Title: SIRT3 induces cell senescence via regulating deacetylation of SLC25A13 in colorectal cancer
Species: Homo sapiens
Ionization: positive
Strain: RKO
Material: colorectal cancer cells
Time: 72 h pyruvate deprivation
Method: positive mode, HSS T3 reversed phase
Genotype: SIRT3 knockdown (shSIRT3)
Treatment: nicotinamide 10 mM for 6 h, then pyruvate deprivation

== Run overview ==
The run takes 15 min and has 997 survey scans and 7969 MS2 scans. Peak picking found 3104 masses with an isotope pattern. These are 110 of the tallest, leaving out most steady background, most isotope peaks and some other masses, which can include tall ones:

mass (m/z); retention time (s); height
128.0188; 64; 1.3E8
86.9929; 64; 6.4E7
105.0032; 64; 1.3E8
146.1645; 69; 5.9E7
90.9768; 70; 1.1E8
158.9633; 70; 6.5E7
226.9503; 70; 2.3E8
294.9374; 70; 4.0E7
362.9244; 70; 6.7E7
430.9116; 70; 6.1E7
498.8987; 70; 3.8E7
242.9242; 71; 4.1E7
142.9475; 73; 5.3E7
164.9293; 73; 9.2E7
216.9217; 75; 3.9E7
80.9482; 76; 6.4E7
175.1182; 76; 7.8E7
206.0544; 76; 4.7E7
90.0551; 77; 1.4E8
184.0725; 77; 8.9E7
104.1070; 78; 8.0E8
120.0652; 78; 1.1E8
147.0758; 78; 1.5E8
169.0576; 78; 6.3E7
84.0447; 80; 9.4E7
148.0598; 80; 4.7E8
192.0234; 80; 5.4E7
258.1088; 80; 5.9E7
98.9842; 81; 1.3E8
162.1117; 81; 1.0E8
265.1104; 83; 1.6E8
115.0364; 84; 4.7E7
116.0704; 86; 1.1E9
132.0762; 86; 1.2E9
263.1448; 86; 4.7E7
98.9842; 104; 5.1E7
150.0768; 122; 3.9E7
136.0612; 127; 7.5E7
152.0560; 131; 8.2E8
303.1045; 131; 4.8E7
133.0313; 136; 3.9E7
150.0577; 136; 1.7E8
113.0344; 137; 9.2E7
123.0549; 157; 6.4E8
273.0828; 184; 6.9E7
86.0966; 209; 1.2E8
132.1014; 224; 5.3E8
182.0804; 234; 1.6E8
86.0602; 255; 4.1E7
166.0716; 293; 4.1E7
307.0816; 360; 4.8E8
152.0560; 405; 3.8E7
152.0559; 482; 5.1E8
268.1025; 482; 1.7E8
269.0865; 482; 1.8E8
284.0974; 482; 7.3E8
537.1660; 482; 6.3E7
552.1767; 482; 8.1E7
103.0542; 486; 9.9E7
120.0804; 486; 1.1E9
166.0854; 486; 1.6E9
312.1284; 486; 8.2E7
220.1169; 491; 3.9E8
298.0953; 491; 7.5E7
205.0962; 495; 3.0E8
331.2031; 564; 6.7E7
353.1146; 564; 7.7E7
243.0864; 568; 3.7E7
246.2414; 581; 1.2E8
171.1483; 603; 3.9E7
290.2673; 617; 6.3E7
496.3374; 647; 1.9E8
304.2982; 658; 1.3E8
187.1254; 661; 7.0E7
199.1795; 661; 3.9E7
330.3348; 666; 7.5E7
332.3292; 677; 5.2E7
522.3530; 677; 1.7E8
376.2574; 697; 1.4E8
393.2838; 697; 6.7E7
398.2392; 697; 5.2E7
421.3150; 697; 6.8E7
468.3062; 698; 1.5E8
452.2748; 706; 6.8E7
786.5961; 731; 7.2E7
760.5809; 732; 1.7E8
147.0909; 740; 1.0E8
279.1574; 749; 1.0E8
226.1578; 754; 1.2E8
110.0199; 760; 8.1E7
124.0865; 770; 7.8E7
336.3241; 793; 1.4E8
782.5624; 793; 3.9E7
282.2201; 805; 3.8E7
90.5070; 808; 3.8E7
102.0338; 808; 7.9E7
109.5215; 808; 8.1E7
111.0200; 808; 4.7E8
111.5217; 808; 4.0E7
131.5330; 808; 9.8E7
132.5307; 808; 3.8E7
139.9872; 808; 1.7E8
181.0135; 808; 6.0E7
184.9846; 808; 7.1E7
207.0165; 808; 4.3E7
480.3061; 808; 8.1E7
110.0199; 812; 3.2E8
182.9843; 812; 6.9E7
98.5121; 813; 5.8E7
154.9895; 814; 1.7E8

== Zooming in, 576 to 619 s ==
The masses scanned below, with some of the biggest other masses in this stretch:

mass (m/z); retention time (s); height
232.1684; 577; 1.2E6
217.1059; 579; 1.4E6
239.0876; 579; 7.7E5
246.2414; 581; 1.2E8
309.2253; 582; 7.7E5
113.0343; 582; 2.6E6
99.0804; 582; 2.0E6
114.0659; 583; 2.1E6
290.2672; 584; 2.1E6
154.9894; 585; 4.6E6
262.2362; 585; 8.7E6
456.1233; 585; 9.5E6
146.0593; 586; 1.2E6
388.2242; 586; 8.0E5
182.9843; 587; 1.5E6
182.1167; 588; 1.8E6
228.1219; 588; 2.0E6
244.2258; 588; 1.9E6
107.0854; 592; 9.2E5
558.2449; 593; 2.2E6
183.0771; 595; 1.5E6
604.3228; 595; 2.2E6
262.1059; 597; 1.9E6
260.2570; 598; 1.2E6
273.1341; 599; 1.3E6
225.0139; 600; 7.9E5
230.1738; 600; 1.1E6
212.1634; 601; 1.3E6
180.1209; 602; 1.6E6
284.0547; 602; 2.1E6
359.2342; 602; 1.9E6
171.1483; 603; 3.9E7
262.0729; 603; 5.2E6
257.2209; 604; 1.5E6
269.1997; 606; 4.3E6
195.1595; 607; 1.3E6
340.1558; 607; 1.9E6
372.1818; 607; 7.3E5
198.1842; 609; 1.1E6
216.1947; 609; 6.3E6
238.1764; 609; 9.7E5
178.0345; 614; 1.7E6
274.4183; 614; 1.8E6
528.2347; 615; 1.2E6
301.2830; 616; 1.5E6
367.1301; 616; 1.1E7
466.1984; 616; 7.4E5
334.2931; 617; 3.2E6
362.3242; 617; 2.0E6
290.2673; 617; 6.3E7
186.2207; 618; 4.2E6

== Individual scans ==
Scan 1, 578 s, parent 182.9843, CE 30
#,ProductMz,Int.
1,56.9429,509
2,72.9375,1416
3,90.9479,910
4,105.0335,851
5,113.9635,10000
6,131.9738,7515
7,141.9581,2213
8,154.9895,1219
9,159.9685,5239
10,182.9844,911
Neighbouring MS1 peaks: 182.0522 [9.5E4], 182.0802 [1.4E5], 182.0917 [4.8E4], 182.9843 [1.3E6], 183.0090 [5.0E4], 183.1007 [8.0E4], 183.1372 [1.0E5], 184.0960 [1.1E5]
Reads as inorganic or metal-containing ion. Confidence 0.80.

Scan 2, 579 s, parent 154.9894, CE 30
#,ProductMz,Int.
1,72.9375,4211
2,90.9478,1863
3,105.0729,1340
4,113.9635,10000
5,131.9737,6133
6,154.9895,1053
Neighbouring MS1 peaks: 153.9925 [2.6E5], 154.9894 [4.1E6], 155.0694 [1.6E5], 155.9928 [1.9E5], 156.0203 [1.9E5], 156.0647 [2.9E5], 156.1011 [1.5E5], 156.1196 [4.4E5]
Reads as inorganic or metal-containing ion. Confidence 0.80.

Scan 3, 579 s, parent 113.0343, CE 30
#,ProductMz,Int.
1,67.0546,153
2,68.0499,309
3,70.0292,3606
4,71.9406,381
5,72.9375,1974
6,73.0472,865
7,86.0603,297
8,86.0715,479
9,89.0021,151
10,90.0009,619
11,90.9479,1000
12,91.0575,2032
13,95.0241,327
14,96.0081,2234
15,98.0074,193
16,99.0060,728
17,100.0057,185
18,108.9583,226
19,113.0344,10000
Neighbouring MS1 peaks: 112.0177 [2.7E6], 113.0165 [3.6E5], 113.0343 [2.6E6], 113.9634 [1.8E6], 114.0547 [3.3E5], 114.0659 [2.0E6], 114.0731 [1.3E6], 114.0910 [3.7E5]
[M+H]+ of C4H4N2O2; best candidate, uncertain: Uracil, O=c1cc[nH]c(=O)[nH]1.

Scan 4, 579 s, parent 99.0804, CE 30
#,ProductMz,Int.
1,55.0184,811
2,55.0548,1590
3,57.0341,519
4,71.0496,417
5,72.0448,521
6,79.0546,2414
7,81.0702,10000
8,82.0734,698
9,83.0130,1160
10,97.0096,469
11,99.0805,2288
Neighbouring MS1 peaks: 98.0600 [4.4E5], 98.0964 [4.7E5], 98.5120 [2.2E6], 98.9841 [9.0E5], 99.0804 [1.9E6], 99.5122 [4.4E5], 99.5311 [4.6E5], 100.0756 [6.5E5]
Ion C6H11O+, likely [M+H]+ of C6H10O; structure open. Confidence 0.78. The spectrum may be mixed.
Possible structures for C6H10O [M+H]+ (probability): Cyclohexanone, O=C1CCCCC1 0.25; 3-methylcyclopentanone, CC1CCC(=O)C1 0.08; 4-hexen-3-one, CC=CC(=O)CC 0.07; other 0.60
Fragment ions: m/z 99.0805 C6H11O+ (precursor); m/z 81.0702 C6H9+ (H2O lost); m/z 71.0496 C4H7O+ (C2H4 lost); m/z 57.0341 C3H5O+ (C3H6 lost); m/z 55.0548 C4H7+ (C2H4O lost); m/z 55.0184 C3H3O+ (C3H8 lost)

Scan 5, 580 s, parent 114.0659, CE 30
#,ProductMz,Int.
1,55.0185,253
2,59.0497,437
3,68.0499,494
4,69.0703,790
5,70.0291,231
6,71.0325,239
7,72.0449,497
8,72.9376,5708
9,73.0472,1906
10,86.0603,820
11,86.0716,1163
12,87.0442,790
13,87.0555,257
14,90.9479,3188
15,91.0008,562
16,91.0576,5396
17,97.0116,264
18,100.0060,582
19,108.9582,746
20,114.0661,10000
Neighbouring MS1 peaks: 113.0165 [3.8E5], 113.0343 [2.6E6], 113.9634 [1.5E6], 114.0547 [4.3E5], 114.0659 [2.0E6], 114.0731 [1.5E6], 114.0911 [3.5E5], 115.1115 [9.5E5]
Tentative composition C4H8N3O+. This spectrum alone may not be enough to confirm it. The spectrum may be mixed.

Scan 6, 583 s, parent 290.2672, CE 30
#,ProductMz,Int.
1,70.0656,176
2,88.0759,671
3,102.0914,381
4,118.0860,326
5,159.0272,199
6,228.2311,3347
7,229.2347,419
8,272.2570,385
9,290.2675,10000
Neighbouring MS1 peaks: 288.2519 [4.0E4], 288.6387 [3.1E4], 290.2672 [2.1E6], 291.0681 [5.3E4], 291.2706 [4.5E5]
Ion C16H36NO3+, likely [M+H]+ of C16H35NO3; structure open. Confidence 0.79.
Possible structures for C16H35NO3 [M+H]+ (probability): N,N-bis(2-hydroxyethyl)dodecan-1-amine oxide, CCCCCCCCCCCC[N+]([O-])(CCO)CCO 0.23; 2-[decyl-[2-(2-hydroxyethoxy)ethyl]amino]ethanol, CCCCCCCCCCN(CCO)CCOCCO 0.21; 1-[bis(2-hydroxyethyl)amino]dodecan-2-ol, CCCCCCCCCCC(O)CN(CCO)CCO 0.05; other 0.51
Fragment ions: m/z 290.2675 C16H36NO3+ (precursor); m/z 272.2570 C16H34NO2+ (H2O lost); m/z 228.2311 C14H30NO+ (C2H6O2 lost); m/z 118.0860 C5H12NO2+ (C11H24O lost); m/z 102.0914 C5H12NO+ (C11H24O2 lost); m/z 88.0759 C4H10NO+; m/z 70.0656 C4H8N+

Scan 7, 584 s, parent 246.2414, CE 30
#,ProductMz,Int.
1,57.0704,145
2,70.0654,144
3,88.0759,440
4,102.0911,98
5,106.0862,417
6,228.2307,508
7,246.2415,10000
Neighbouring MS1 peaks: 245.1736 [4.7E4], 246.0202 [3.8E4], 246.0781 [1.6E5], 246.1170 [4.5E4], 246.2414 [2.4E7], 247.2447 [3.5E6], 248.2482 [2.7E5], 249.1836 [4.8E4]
Ion formula C14H32NO2+; adduct and structure open. Confidence 1.00.
Fragment ions: m/z 246.2415 C14H32NO2+ (precursor); m/z 57.0704 C4H9+ (C10H23NO2 lost)

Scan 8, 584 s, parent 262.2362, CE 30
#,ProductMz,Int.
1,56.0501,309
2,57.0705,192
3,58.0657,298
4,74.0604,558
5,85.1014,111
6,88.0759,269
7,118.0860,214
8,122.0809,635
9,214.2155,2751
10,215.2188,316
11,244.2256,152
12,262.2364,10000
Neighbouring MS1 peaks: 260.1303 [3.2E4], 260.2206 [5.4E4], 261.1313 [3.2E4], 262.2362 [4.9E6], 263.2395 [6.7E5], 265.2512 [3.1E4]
Ion formula C14H32NO3+; adduct and structure open. Confidence 0.98.
Fragment ions: m/z 262.2364 C14H32NO3+ (precursor); m/z 214.2155 C13H28NO+ (CH4O2 lost); m/z 122.0809 C4H12NO3+ (C10H20 lost); m/z 118.0860 C5H12NO2+ (C9H20O lost); m/z 88.0759 C4H10NO+ (C10H22O2 lost); m/z 85.1014 C6H13+ (C8H19NO3 lost); m/z 74.0604 C3H8NO+ (C11H24O2 lost); m/z 58.0657 C3H8N+; m/z 57.0705 C4H9+; m/z 56.0501 C3H6N+

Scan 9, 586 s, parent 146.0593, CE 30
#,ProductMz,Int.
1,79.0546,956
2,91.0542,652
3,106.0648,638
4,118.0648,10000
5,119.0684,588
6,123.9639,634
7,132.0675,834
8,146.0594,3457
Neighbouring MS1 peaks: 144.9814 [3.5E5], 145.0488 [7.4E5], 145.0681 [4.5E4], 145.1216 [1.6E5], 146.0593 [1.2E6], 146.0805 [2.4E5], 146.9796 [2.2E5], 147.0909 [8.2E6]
Ion formula C9H8NO+; adduct and structure open. Confidence 1.00.
Fragment ions: m/z 146.0594 C9H8NO+ (precursor); m/z 118.0648 C8H8N+ (CO lost); m/z 91.0542 C7H7+ (C2HNO lost); m/z 79.0546 C6H7+ (C3HNO lost)

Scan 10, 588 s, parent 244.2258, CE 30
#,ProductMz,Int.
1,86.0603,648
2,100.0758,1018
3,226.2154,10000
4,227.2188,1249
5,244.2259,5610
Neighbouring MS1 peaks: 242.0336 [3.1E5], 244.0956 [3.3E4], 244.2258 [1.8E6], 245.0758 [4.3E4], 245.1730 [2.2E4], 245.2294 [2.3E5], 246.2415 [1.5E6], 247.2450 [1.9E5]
Ion C14H30NO2+, likely [M+H]+ of C14H29NO2; structure open. Confidence 0.95.
Fragment ions: m/z 244.2259 C14H30NO2+ (precursor); m/z 226.2154 C14H28NO+ (H2O lost); m/z 100.0758 C5H10NO+ (C9H20O lost); m/z 86.0603 C4H8NO+ (C10H22O lost)

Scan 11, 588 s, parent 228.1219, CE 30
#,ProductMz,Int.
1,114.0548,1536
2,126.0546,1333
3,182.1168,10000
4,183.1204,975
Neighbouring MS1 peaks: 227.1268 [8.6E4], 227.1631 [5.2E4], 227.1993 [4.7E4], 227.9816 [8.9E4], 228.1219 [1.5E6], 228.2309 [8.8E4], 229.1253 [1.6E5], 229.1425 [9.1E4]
Ion C11H18NO4+, likely [M+H]+ of C11H17NO4; structure open. Confidence 0.99. Likely class: Carboxylic acids and derivatives.
Possible structures for C11H17NO4 [M+H]+ (probability): 2-(2,6-dioxopiperidin-1-yl)-4-methylpentanoic acid, CC(C)CC(C(=O)O)N1C(=O)CCCC1=O 0.15; 2-(2,6-dioxopiperidin-1-yl)-3-methylpentanoic acid, CCC(C)C(C(=O)O)N1C(=O)CCCC1=O 0.14; 2-(2,6-dioxopiperidin-1-yl)hexanoic acid, CCCCC(C(=O)O)N1C(=O)CCCC1=O 0.08; other 0.63
Fragment ions: m/z 182.1168 C10H16NO2+ (CH2O2 lost); m/z 126.0546 C6H8NO2+ (C5H10O2 lost); m/z 114.0548 C5H8NO2+ (C6H10O2 lost)

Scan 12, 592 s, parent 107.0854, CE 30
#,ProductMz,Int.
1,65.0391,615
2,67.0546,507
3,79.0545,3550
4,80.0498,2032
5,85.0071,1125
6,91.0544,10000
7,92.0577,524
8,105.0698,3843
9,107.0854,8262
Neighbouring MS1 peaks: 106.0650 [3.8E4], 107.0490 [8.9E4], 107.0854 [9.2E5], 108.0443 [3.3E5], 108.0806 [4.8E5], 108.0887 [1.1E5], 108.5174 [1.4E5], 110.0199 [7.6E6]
Ion formula C8H11+; adduct and structure open. Confidence 1.00.
Possible structures for C8H12O [M+H-H2O]+ (probability): 2,5-dimethylcyclohexa-2,4-dien-1-ol, CC1=CC=C(C)C(O)C1 0.07; 1,5-dimethylcyclohexa-2,4-dien-1-ol, CC1=CC=CC(C)(O)C1 0.06; 1,4-dimethylcyclohexa-2,4-dien-1-ol, CC1=CCC(C)(O)C=C1 0.05; other 0.82
Fragment ions: m/z 107.0854 C8H11+ (precursor); m/z 91.0544 C7H7+ (CH4 lost); m/z 79.0545 C6H7+ (C2H4 lost); m/z 67.0546 C5H7+ (C3H4 lost); m/z 65.0391 C5H5+ (C3H6 lost)

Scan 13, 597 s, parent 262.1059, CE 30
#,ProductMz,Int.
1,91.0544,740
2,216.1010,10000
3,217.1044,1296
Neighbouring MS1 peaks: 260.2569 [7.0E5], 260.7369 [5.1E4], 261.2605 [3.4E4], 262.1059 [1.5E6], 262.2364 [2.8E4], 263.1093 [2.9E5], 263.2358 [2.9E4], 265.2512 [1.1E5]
Ion C14H16NO4+, likely [M+H]+ of C14H15NO4; structure open. Confidence 0.97.
Fragment ions: m/z 216.1010 C13H14NO2+ (CH2O2 lost); m/z 91.0544 C7H7+ (C7H9NO4 lost)

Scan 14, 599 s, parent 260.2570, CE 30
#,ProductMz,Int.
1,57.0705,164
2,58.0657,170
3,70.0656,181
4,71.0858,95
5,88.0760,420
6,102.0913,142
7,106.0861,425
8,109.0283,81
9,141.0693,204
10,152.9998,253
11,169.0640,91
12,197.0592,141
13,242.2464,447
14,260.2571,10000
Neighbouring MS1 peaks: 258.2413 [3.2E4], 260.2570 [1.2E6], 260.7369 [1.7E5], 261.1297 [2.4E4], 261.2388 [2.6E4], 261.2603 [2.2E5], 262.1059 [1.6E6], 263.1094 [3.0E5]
Ion formula C15H34NO2+; adduct and structure open. Confidence 1.00. Likely class: Fatty Acyls.
Fragment ions: m/z 260.2571 C15H34NO2+ (precursor); m/z 71.0858 C5H11+ (C10H23NO2 lost); m/z 57.0705 C4H9+

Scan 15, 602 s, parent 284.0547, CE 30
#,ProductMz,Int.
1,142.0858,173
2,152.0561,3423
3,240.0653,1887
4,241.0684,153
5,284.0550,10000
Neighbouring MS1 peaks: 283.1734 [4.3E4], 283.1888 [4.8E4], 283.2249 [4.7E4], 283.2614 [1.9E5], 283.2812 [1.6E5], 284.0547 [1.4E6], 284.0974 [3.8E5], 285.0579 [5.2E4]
Ion formula C10H15NNaO5S+; adduct and structure open. Confidence 0.95. Likely class: Carboxylic acids and derivatives. This ion alone may not settle the call.
Fragment ions: m/z 284.0550 C10H15NNaO5S+ (precursor); m/z 240.0653 C9H15NNaO3S+ (CO2 lost); m/z 152.0561 C4H10NO5+ (C6H5NaS lost); m/z 142.0858 C7H12NO2+ (C3H3NaO3S lost)

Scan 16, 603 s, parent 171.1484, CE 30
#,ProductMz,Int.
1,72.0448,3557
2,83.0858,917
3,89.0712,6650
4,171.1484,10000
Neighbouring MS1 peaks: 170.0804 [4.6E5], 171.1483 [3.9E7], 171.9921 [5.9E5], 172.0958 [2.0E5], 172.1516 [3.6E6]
Ion C9H19N2O+, likely [M+H]+ of C9H18N2O; structure open. Confidence 0.91.
Possible structures for C9H18N2O [M+H]+ (probability): 3-Cyclohexyl-1,1-dimethylurea, CN(C)C(=O)NC1CCCCC1 0.28; other 0.72
Fragment ions: m/z 171.1484 C9H19N2O+ (precursor); m/z 89.0712 C3H9N2O+ (C6H10 lost); m/z 83.0858 C6H11+ (C3H8N2O lost); m/z 72.0448 C3H6NO+ (C6H13N lost)

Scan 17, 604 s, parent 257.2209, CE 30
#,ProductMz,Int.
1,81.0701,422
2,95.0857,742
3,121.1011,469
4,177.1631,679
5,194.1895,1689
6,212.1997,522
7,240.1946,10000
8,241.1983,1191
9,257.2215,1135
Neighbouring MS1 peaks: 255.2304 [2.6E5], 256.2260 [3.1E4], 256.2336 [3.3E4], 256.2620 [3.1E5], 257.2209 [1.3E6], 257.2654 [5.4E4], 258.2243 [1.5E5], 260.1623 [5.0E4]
Ion C14H29N2O2+, likely [M+H]+ of C14H28N2O2; structure open. Confidence 0.79. Likely class: Fatty Acyls.
Possible structures (probability): tetradecanediamide, NC(=O)CCCCCCCCCCCCC(N)=O as [M+H]+ 0.44; 13-cyanotridecanoic acid, N#CCCCCCCCCCCCCC(=O)O as [M+NH4]+ 0.07; other 0.49
Fragment ions: m/z 257.2215 C14H29N2O2+ (precursor); m/z 240.1946 C14H26NO2+ (NH3 lost); m/z 212.1997 C13H26NO+ (CH3NO lost); m/z 194.1895 C13H24N+ (CH5NO2 lost); m/z 177.1631 C13H21+; m/z 121.1011 C9H13+; m/z 95.0857 C7H11+ (C7H18N2O2 lost); m/z 81.0701 C6H9+ (C8H20N2O2 lost)

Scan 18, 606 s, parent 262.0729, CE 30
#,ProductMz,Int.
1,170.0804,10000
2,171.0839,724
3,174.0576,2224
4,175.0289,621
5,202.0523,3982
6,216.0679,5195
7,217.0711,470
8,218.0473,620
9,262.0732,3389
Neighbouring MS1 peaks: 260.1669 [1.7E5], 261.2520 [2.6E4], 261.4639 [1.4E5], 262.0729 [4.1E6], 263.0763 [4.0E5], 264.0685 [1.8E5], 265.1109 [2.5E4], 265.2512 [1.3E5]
Ion formula C10H16NO5S+; adduct and structure open. Confidence 0.97. Likely class: Carboxylic acids and derivatives.
Possible structures for C10H17NO6S [M+H-H2O]+ (probability): O=C(O)CCCC(NC(CCS)C(=O)O)C(=O)O 0.06; CSCCC(NC(CCC(=O)O)C(=O)O)C(=O)O 0.04; other 0.90
Fragment ions: m/z 262.0732 C10H16NO5S+ (precursor); m/z 218.0473 C8H12NO4S+ (C2H4O lost); m/z 216.0679 C9H14NO3S+ (CH2O2 lost); m/z 202.0523 C8H12NO3S+ (C2H4O2 lost); m/z 174.0576 C7H12NO2S+ (C3H4O3 lost); m/z 170.0804 C8H12NO3+ (C2H4O2S lost)

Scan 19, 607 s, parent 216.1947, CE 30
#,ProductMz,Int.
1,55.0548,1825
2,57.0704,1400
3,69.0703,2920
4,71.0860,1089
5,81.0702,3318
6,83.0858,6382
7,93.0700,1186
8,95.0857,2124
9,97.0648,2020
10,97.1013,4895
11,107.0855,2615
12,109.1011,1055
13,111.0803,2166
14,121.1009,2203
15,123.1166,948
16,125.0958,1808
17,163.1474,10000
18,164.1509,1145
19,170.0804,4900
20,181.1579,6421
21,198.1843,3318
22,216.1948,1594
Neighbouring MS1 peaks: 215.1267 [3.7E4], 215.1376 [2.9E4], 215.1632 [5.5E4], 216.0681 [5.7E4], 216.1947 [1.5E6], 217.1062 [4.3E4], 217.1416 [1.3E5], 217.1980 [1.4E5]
Ion formula C12H26NO2+; adduct and structure open. Confidence 1.00.
Fragment ions: m/z 216.1948 C12H26NO2+ (precursor); m/z 198.1843 C12H24NO+ (H2O lost); m/z 181.1579 C12H21O+ (H2O + NH3 lost); m/z 163.1474 C12H19+ (2 H2O + NH3 lost); m/z 123.1166 C9H15+; m/z 121.1009 C9H13+; m/z 111.0803 C7H11O+; m/z 109.1011 C8H13+; m/z 107.0855 C8H11+; m/z 97.1013 C7H13+ (C5H13NO2 lost); m/z 97.0648 C6H9O+; m/z 95.0857 C7H11+; m/z 93.0700 C7H9+; m/z 83.0858 C6H11+ (C6H15NO2 lost); m/z 81.0702 C6H9+; m/z 71.0860 C5H11+ (C7H15NO2 lost); m/z 69.0703 C5H9+ (C7H17NO2 lost); m/z 57.0704 C4H9+ (C8H17NO2 lost); m/z 55.0548 C4H7+ (C8H19NO2 lost)

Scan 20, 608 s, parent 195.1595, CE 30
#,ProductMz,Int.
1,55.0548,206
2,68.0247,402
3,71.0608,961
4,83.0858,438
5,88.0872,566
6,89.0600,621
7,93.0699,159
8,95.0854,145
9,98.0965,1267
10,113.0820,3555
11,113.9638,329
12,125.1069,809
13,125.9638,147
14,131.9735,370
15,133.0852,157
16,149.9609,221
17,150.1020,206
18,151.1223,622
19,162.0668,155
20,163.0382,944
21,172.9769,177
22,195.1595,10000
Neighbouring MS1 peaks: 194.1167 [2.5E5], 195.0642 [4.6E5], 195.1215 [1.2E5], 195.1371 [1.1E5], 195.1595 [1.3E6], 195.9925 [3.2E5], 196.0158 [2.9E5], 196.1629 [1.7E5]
Ion formula C10H19N4+; adduct and structure open. Confidence 0.92. Likely class: Organonitrogen compounds.
Possible structures for C10H18N4 [M+H]+ (probability): 3-cyano-2-cyclohexyl-1,1-dimethylguanidine, CN(C)C(=NC1CCCCC1)NC#N 0.45; other 0.55
Fragment ions: m/z 195.1595 C10H19N4+ (precursor); m/z 151.1223 C9H15N2+ (CH4N2 lost); m/z 150.1020 C8H12N3+ (C2H7N lost); m/z 125.1069 C7H13N2+ (C3H6N2 lost); m/z 113.0820 C4H9N4+ (C6H10 lost); m/z 98.0965 C6H12N+ (C4H7N3 lost); m/z 95.0854 C7H11+ (C3H8N4 lost); m/z 93.0699 C7H9+ (C3H10N4 lost); m/z 88.0872 C3H10N3+ (C7H9N lost); m/z 83.0858 C6H11+ (C4H8N4 lost); m/z 71.0608 C3H7N2+ (C7H12N2 lost); m/z 55.0548 C4H7+ (C6H12N4 lost)

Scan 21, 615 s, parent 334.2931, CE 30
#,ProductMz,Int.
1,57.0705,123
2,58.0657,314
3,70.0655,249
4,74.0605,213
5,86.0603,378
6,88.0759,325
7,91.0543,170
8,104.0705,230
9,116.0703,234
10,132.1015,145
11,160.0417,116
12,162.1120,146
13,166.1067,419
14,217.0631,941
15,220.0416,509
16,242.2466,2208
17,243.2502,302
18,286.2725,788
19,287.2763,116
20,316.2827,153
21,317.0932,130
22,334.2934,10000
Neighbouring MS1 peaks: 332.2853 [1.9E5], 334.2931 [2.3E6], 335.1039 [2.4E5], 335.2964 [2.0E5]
Ion C18H40NO4+, likely [M+H]+ of C18H39NO4; structure open. Confidence 0.90.
Possible structures for C18H39NO4 [M+H]+ (probability): CCCCCCCCCCCC[N+]([O-])(CCO)CCOCCO (in silico) 0.12; 3-[2,3-dihydroxypropyl(dodecyl)amino]propane-1,2-diol, CCCCCCCCCCCCN(CC(O)CO)CC(O)CO 0.11; other 0.77
Fragment ions: m/z 334.2934 C18H40NO4+ (precursor); m/z 242.2466 C15H32NO+ (C3H8O3 lost); m/z 166.1067 C6H16NO4+ (C12H24 lost); m/z 162.1120 C7H16NO3+ (C11H24O lost); m/z 132.1015 C6H14NO2+; m/z 116.0703 C5H10NO2+; m/z 104.0705 C4H10NO2+; m/z 91.0543 C7H7+; m/z 88.0759 C4H10NO+; m/z 86.0603 C4H8NO+; m/z 74.0605 C3H8NO+; m/z 70.0655 C4H8N+; m/z 58.0657 C3H8N+; m/z 57.0705 C4H9+

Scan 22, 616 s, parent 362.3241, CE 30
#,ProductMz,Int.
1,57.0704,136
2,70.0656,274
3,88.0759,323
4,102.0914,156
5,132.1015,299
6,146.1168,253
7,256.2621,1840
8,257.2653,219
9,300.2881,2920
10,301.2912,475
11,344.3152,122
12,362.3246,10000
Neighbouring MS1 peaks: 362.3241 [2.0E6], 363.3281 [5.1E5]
Ion formula C20H44NO4+; adduct and structure open. Confidence 0.97. Likely class: Organonitrogen compounds.
Fragment ions: m/z 362.3246 C20H44NO4+ (precursor); m/z 344.3152 C20H42NO3+ (H2O lost); m/z 300.2881 C18H38NO2+ (C2H6O2 lost); m/z 256.2621 C16H34NO+ (C4H10O3 lost); m/z 146.1168 C7H16NO2+; m/z 132.1015 C6H14NO2+; m/z 102.0914 C5H12NO+; m/z 88.0759 C4H10NO+; m/z 70.0656 C4H8N+; m/z 57.0704 C4H9+

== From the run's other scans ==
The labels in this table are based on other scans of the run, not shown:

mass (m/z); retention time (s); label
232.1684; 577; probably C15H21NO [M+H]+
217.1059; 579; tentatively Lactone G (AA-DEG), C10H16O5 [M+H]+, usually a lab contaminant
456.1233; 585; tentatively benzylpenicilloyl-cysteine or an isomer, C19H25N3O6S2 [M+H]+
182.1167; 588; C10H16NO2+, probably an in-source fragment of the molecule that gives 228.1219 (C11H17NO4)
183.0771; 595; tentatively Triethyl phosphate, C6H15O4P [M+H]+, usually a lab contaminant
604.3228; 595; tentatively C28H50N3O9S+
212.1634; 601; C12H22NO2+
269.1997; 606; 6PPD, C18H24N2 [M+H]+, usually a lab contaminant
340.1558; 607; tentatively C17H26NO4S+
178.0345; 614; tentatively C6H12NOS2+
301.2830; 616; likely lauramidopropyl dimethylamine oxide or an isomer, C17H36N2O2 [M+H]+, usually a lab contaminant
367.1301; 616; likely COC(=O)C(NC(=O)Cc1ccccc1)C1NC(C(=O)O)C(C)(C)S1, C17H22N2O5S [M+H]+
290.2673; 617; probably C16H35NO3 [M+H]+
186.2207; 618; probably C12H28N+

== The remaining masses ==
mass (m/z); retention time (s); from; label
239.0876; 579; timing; probably [M+Na]+ of the molecule that gives 217.1059 (tentatively Lactone G (AA-DEG)), usually a lab contaminant
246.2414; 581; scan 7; C14H32NO2+
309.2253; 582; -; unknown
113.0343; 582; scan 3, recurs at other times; tentatively Uracil, C4H4N2O2 [M+H]+ (perhaps background, or a peak's tail)
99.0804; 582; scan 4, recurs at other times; probably C6H10O [M+H]+ (the spectrum may be mixed) (perhaps background, or a peak's tail)
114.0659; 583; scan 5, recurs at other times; tentatively C4H8N3O+ (the spectrum may be mixed) (perhaps background, or a peak's tail)
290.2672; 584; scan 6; probably C16H35NO3 [M+H]+
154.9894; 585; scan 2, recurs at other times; probably an inorganic or metal-containing ion (perhaps background, or a peak's tail)
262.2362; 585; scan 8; C14H32NO3+
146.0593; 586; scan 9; C9H8NO+
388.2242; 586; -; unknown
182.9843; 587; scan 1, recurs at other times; probably an inorganic or metal-containing ion (perhaps background, or a peak's tail)
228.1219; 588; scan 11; probably C11H17NO4 [M+H]+
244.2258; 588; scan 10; probably C14H29NO2 [M+H]+
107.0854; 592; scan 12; C8H11+
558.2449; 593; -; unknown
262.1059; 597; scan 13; probably C14H15NO4 [M+H]+
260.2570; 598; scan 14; C15H34NO2+
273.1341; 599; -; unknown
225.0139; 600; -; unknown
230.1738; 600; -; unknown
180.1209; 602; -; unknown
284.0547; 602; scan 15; probably C10H15NNaO5S+
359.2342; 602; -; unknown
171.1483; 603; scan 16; probably C9H18N2O [M+H]+
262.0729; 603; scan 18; C10H16NO5S+
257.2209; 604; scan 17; probably C14H28N2O2 [M+H]+
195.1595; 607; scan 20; C10H19N4+
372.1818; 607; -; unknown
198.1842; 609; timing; probably [M+H-H2O]+ of the molecule that gives 216.1947 (C12H25NO2)
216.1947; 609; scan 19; C12H26NO2+, which with 238.1764 and 198.1842 fits [M+H]+ of C12H25NO2
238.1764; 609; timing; probably [M+Na]+ of the molecule that gives 216.1947 (C12H25NO2)
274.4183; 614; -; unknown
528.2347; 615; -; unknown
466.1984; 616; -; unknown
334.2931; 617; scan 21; probably C18H39NO4 [M+H]+
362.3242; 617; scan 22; C20H44NO4+

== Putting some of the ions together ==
- At 579 s, 2 masses probably come from one molecule, tentatively Lactone G (AA-DEG) (C10H16O5), usually a lab contaminant: 217.1059 [M+H]+ and 239.0876 [M+Na]+.
- At 588 s, 2 masses probably come from one molecule, C11H17NO4: 228.1219 [M+H]+ and 182.1167 fragment.
- At 609 s, 3 masses probably come from one molecule, C12H25NO2: 216.1947 [M+H]+, 238.1764 [M+Na]+ and 198.1842 [M+H-H2O]+.